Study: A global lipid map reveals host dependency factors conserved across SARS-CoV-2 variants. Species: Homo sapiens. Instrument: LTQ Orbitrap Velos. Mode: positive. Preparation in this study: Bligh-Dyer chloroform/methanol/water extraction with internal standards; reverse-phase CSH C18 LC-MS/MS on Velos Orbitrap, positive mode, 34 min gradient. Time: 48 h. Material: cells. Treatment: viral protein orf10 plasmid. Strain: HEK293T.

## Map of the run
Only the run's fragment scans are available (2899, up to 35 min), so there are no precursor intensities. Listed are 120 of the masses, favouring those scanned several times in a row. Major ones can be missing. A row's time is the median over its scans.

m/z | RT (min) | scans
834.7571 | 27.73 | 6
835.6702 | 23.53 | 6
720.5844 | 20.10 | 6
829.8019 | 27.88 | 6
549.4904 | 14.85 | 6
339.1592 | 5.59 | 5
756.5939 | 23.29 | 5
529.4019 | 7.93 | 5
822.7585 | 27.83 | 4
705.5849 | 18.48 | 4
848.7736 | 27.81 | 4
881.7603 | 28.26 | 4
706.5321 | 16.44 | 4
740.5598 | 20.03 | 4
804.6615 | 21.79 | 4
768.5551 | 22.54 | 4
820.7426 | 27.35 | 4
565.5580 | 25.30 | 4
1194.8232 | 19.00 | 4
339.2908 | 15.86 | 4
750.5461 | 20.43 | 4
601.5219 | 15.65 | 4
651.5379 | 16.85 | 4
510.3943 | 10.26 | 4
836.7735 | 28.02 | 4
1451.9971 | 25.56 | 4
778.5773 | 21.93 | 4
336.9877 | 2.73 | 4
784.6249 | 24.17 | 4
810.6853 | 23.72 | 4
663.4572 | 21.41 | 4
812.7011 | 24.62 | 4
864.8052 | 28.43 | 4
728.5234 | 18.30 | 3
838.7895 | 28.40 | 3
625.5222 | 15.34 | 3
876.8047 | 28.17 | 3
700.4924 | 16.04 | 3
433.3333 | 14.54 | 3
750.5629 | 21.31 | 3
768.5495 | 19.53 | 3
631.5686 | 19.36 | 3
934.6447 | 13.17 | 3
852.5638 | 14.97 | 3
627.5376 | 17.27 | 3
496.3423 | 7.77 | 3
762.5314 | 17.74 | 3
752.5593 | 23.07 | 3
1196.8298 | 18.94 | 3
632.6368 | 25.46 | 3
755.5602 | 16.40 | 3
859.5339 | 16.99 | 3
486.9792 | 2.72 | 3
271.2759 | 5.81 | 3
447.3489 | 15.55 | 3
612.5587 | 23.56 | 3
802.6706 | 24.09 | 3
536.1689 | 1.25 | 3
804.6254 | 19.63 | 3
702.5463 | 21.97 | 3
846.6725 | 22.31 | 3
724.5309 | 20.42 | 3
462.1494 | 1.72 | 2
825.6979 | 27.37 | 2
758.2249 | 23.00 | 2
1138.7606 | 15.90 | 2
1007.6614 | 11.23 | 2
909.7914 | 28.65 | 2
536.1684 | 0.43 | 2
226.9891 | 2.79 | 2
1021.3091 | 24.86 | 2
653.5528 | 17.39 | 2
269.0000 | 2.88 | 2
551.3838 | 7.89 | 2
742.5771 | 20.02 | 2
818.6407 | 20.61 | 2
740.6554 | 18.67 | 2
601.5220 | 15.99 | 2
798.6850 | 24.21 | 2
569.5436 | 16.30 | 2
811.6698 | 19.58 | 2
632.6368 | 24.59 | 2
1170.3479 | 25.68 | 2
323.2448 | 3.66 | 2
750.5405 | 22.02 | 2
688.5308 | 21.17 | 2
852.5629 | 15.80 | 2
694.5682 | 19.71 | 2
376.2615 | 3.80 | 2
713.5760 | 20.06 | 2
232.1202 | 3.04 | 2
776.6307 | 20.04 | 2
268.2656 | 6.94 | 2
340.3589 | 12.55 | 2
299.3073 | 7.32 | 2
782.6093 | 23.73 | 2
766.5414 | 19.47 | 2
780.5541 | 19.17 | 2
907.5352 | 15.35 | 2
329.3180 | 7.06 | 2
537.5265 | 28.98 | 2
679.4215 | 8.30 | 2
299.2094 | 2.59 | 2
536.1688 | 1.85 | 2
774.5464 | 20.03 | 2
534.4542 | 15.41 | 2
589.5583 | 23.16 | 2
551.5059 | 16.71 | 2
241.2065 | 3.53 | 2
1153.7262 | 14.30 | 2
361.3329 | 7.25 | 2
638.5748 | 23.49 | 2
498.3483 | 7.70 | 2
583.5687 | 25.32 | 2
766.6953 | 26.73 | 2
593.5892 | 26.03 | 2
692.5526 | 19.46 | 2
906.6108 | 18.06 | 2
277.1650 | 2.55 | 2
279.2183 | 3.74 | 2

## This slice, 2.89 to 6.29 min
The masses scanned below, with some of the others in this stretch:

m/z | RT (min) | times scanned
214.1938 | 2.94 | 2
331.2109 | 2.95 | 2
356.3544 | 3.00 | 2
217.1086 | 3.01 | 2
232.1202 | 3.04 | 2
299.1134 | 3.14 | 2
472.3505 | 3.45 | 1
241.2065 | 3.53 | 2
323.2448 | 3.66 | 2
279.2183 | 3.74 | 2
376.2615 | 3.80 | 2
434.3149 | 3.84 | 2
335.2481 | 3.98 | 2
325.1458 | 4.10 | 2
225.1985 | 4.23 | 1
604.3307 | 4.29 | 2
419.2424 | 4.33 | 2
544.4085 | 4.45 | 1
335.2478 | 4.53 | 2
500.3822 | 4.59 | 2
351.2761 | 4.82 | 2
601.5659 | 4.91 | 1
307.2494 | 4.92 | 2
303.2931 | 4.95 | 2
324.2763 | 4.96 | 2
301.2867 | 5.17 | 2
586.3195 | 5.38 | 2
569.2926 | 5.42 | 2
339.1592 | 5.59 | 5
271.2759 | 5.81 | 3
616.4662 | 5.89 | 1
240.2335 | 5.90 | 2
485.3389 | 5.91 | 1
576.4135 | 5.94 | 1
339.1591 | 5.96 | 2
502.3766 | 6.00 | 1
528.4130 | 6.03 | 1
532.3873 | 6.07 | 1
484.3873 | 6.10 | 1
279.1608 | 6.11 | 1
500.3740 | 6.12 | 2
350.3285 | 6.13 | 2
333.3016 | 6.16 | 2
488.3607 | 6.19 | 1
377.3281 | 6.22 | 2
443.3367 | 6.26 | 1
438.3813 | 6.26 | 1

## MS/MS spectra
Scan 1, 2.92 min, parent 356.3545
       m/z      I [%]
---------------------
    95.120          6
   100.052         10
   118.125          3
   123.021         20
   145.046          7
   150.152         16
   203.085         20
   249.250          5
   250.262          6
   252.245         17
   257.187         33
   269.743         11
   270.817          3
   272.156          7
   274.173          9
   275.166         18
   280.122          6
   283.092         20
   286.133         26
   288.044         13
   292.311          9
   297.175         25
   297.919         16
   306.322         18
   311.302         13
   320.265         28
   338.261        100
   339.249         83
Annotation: Ion formula probably C22H46NO2+. This scan alone may not settle the call. Much of the strong signal is not assigned to this ion.

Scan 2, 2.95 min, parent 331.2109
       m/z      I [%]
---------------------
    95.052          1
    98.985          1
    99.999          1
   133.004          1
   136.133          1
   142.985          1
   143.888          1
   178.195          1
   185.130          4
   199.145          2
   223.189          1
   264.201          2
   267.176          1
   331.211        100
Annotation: Composition C15H32NaO6+; not identified further. This ion alone may not settle the call.

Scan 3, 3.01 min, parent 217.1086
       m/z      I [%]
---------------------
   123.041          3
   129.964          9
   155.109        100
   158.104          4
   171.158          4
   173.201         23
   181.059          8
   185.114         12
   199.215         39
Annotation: Ion formula probably C10H17O5+. This scan alone may not settle the call. Much of the strong signal is not assigned to this ion.

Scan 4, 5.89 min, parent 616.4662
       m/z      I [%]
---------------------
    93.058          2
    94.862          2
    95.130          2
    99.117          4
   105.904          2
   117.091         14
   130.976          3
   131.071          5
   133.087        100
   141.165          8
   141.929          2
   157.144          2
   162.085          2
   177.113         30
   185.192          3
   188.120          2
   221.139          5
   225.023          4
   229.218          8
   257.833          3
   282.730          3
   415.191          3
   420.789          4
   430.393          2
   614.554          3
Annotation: [M+NH4]+ of C30H62O11; a weak lead is CCCCCCCCCCOCCOCCOCCOCCOCCOCCOCCOCCOCCOCCO or something close to it. Likely class: Organooxygen compounds.
Fragment ions:
- m/z 99.117 C7H15+
- m/z 117.091 C6H13O2+
- m/z 131.071 C6H11O3+
- m/z 133.087 C6H13O3+
- m/z 141.165 C10H21+
- m/z 177.113 C8H17O4+
- m/z 221.139 C10H21O5+
- m/z 229.218 C14H29O2+

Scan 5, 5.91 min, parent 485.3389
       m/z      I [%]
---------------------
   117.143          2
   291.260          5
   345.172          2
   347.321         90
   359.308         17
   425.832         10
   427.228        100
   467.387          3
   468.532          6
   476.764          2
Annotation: Ion formula probably C29H45N2O4+. This scan alone may not settle the call.
Fragment ions:
- m/z 347.321 C23H41NO+•
- m/z 359.308 C23H39N2O+

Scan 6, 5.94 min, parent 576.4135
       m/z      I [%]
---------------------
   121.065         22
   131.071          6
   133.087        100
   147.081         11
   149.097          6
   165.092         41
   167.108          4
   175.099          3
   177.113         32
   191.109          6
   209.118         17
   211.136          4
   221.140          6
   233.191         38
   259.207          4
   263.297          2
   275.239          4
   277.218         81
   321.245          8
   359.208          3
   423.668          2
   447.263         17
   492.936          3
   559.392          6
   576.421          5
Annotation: Tentatively Anapoe-X-114, CC(C)(C)CC(C)(C)c1ccc(OCCOCCOCCOCCOCCOCCOCCOCCO)cc1 (C30H54O9, [M+NH4]+). Likely class: Benzene and substituted derivatives.
Fragment ions:
- m/z 121.065 C8H9O+
- m/z 131.071 C6H11O3+
- m/z 133.087 C6H13O3+
- m/z 147.081 C10H11O+
- m/z 149.097 C10H13O+
- m/z 165.092 C10H13O2+
- m/z 177.113 C8H17O4+
- m/z 209.118 C12H17O3+
- m/z 221.140 C10H21O5+
- m/z 233.191 C16H25O+
- m/z 259.207 C18H27O+
- m/z 277.218 C18H29O2+
Chance of each structure for C30H54O9 [M+NH4]+:
- Anapoe-X-114, CC(C)(C)CC(C)(C)c1ccc(OCCOCCOCCOCCOCCOCCOCCOCCO)cc1, p=0.61
- none of these, p=0.39

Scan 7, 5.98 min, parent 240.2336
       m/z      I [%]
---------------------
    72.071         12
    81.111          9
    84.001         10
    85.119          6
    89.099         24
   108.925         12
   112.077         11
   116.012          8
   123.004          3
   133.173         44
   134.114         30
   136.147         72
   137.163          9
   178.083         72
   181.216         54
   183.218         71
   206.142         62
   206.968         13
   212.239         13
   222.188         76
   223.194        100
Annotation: Ion formula probably C15H30NO+. This scan alone may not settle the call. Much of the strong signal is not assigned to this ion.

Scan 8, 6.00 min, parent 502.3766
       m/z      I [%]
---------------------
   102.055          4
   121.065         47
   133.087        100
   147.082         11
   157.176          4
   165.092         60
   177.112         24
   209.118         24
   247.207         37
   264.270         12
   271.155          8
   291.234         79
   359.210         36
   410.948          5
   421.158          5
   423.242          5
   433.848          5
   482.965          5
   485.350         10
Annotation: [M+NH4]+ of C27H48O7; a weak lead is CCCCCCCCCc1ccc(OCCOCCOCCOCCOCCOCCO)cc1 or something close to it. Likely class: Benzene and substituted derivatives.
Fragment ions:
- m/z 121.065 C8H9O+
- m/z 147.082 C10H11O+
- m/z 165.092 C10H13O2+
- m/z 209.118 C12H17O3+
- m/z 247.207 C17H27O+
- m/z 264.270 C18H34N+
- m/z 271.155 C14H23O5+
- m/z 485.350 C27H49O7+
Chance of each structure for C27H48O7 [M+NH4]+:
- CCCCCCCCCc1ccc(OCCOCCOCCOCCOCCOCCO)cc1, p=0.37
- CCCCCCC(C)(C)c1ccc(OCCOCCOCCOCCOCCOCCO)cc1, p=0.29
- CCC(C)CCC(CC)c1ccc(OCCOCCOCCOCCOCCOCCO)cc1, p=0.04
- none of these, p=0.30

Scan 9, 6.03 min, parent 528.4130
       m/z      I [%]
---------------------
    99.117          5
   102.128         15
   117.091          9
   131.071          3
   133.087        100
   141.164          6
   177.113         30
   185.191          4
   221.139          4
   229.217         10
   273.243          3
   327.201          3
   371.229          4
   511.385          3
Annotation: [M+NH4]+ of C26H54O9; a weak lead is CCCCCCCCCCOCCOCCOCCOCCOCCOCCOCCOCCO or something close to it. Likely class: Organooxygen compounds.
Fragment ions:
- m/z 99.117 C7H15+
- m/z 117.091 C6H13O2+
- m/z 133.087 C6H13O3+
- m/z 141.164 C10H21+
- m/z 177.113 C8H17O4+
- m/z 185.191 C12H25O+
- m/z 229.217 C14H29O2+
- m/z 371.229 C16H35O9+

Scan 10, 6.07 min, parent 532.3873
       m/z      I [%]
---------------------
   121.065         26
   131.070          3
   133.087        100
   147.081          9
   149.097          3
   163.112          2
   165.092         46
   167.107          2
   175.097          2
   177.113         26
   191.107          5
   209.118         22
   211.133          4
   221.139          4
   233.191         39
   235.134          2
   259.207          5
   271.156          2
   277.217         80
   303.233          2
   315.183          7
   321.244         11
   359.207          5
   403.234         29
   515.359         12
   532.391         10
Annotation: [M+NH4]+ of C28H50O8, probably CC(C)(C)CC(C)(C)c1ccc(OCCOCCOCCOCCOCCOCCOCCO)cc1.
Fragment ions:
- m/z 121.065 C8H9O+
- m/z 147.081 C10H11O+
- m/z 165.092 C10H13O2+
- m/z 191.107 C12H15O2+
- m/z 209.118 C12H17O3+
- m/z 233.191 C16H25O+
- m/z 259.207 C18H27O+
- m/z 277.217 C18H29O2+
- m/z 315.183 C16H27O6+
- m/z 403.234 C20H35O8+
- m/z 515.359 C28H51O8+
- m/z 532.391 precursor
Chance of each structure for C28H50O8 [M+NH4]+:
- CC(C)(C)CC(C)(C)c1ccc(OCCOCCOCCOCCOCCOCCOCCO)cc1, p=0.74
- none of these, p=0.26

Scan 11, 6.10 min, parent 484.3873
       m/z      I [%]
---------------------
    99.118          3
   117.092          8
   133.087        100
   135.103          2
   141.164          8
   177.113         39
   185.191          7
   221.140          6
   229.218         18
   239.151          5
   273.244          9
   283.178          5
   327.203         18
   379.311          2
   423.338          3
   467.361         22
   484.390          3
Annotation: [M+NH4]+ of C24H50O8; a weak lead is CCCCCCCCCCOCCOCCOCCOCCOCCOCCOCCO or something close to it. Likely class: Organooxygen compounds.
Fragment ions:
- m/z 117.092 C6H13O2+
- m/z 133.087 C6H13O3+
- m/z 141.164 C10H21+
- m/z 177.113 C8H17O4+
- m/z 185.191 C12H25O+
- m/z 221.140 C10H21O5+
- m/z 229.218 C14H29O2+
- m/z 239.151 C10H23O6+
- m/z 327.203 C14H31O8+
- m/z 467.361 C24H51O8+
- m/z 484.390 precursor

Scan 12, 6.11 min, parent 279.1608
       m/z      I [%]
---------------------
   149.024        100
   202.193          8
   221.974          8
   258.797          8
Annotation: Ion formula probably C16H23O4+.
Fragment ions:
- m/z 149.024 C8H5O3+
Chance of each structure for C16H22O4 [M+H]+:
- Dibutyl phthalate, CCCCOC(=O)c1ccccc1C(=O)OCCCC, p=0.27
- none of these, p=0.73

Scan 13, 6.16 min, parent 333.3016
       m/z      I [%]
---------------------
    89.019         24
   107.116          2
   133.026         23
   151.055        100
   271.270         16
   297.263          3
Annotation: Composition C19H41O4+; not identified further. This scan alone may not settle the call.

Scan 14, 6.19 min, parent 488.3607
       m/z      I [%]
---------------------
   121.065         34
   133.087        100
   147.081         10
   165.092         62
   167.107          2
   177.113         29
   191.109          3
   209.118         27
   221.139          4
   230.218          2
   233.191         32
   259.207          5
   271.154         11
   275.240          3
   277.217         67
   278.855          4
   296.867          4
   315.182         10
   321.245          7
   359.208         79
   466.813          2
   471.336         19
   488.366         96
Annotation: [M+NH4]+ of C26H46O7, probably CC(C)(C)CC(C)(C)c1ccc(OCCOCCOCCOCCOCCOCCO)cc1.
Fragment ions:
- m/z 121.065 C8H9O+
- m/z 147.081 C10H11O+
- m/z 165.092 C10H13O2+
- m/z 209.118 C12H17O3+
- m/z 233.191 C16H25O+
- m/z 259.207 C18H27O+
- m/z 271.154 C14H23O5+
- m/z 315.182 C16H27O6+
- m/z 359.208 C18H31O7+
- m/z 488.366 precursor
Chance of each structure for C26H46O7 [M+NH4]+:
- CC(C)(C)CC(C)(C)c1ccc(OCCOCCOCCOCCOCCOCCO)cc1, p=0.73
- none of these, p=0.27

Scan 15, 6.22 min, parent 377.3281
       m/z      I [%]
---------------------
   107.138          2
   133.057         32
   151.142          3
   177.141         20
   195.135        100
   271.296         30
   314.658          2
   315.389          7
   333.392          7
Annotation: Composition C21H45O5+; not identified further. This scan alone may not settle the call. Much of the strong signal is not assigned to this ion.

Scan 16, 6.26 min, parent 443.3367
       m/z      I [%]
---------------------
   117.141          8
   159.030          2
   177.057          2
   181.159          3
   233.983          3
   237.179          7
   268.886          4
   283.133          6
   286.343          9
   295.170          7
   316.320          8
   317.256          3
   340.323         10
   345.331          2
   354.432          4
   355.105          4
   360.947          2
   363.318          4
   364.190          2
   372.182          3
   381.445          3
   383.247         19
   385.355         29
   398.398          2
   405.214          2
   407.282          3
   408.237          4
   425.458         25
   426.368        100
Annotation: Ion formula probably C23H48NaO6+. This ion alone may not settle the call. Much of the strong signal is not assigned to this ion.

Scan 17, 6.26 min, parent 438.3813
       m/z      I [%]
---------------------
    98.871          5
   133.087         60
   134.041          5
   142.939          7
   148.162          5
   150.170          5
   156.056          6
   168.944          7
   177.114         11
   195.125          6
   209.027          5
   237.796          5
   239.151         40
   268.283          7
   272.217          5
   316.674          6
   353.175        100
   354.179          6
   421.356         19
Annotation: Mass differences fit NH3 to 421.356. Fragments with one fitting formula: 133.087 C6H13O3+.

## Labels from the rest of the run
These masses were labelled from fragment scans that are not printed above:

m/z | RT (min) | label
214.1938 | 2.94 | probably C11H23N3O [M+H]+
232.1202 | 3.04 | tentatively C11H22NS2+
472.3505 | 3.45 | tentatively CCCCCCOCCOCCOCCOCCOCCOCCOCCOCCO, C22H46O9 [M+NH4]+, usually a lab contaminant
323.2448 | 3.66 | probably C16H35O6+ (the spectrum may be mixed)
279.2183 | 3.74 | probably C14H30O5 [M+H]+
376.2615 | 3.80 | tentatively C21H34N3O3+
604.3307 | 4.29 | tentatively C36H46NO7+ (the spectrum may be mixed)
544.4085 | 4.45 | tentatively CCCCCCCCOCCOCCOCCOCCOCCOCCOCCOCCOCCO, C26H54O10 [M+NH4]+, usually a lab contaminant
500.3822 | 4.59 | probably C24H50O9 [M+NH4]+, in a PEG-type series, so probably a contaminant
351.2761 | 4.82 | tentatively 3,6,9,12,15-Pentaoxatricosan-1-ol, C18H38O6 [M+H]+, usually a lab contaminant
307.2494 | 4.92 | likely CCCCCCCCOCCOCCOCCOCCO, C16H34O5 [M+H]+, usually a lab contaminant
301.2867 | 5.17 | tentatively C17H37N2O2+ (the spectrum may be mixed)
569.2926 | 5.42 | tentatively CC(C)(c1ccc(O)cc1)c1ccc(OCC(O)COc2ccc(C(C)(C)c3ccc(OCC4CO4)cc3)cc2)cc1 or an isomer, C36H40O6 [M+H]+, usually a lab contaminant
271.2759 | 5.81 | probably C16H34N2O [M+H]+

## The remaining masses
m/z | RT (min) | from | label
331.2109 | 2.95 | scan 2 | probably C15H32NaO6+
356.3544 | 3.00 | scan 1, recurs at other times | tentatively C22H46NO2+ (the spectrum may be mixed) (perhaps background, or a peak's tail)
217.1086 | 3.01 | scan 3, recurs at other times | tentatively C10H17O5+ (the spectrum may be mixed) (perhaps background, or a peak's tail)
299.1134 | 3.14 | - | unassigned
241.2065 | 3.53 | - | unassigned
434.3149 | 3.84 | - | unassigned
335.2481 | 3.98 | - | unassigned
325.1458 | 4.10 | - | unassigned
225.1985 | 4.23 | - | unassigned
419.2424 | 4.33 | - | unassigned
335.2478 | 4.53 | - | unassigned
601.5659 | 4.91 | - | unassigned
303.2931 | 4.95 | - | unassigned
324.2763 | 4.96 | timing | probably [M+NH4]+ of the molecule that gives 307.2494 (likely CCCCCCCCOCCOCCOCCOCCO), usually a lab contaminant
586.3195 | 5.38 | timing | probably [M+NH4]+ of the molecule that gives 569.2926 (C36H40O6), usually a lab contaminant
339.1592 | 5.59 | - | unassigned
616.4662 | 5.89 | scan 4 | tentatively CCCCCCCCCCOCCOCCOCCOCCOCCOCCOCCOCCOCCOCCO or an isomer, C30H62O11 [M+NH4]+, usually a lab contaminant
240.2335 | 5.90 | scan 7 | tentatively C15H30NO+ (the spectrum may be mixed)
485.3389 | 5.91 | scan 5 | tentatively C29H45N2O4+
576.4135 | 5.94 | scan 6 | tentatively Anapoe-X-114, C30H54O9 [M+NH4]+, usually a lab contaminant
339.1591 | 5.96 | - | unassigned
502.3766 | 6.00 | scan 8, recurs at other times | tentatively CCCCCCCCCc1ccc(OCCOCCOCCOCCOCCOCCO)cc1 or an isomer, C27H48O7 [M+NH4]+, usually a lab contaminant (perhaps background, or a peak's tail)
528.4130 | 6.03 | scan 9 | tentatively CCCCCCCCCCOCCOCCOCCOCCOCCOCCOCCOCCO or an isomer, C26H54O9 [M+NH4]+, usually a lab contaminant
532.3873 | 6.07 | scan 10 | likely CC(C)(C)CC(C)(C)c1ccc(OCCOCCOCCOCCOCCOCCOCCO)cc1, C28H50O8 [M+NH4]+, usually a lab contaminant
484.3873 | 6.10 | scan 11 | tentatively CCCCCCCCCCOCCOCCOCCOCCOCCOCCOCCO or an isomer, C24H50O8 [M+NH4]+, usually a lab contaminant
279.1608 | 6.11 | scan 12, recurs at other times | tentatively C16H23O4+ (perhaps background, or a peak's tail)
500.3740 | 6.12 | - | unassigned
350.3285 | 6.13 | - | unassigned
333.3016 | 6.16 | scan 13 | probably C19H41O4+
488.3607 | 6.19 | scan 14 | likely CC(C)(C)CC(C)(C)c1ccc(OCCOCCOCCOCCOCCOCCO)cc1, C26H46O7 [M+NH4]+, usually a lab contaminant
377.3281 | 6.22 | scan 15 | probably C21H45O5+ (the spectrum may be mixed)
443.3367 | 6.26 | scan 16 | tentatively C23H48NaO6+ (the spectrum may be mixed)
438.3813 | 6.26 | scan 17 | unassigned

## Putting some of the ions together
- At 4.92 min, 2 masses probably come from one molecule, likely CCCCCCCCOCCOCCOCCOCCO (C16H34O5), usually a lab contaminant: 307.2494 [M+H]+ and 324.2763 [M+NH4]+.
- At 5.42 min, 2 masses probably come from one molecule, tentatively CC(C)(c1ccc(O)cc1)c1ccc(OCC(O)COc2ccc(C(C)(C)c3ccc(OCC4CO4)cc3)cc2)cc1 or an isomer (C36H40O6), usually a lab contaminant: 569.2926 [M+H]+ and 586.3195 [M+NH4]+.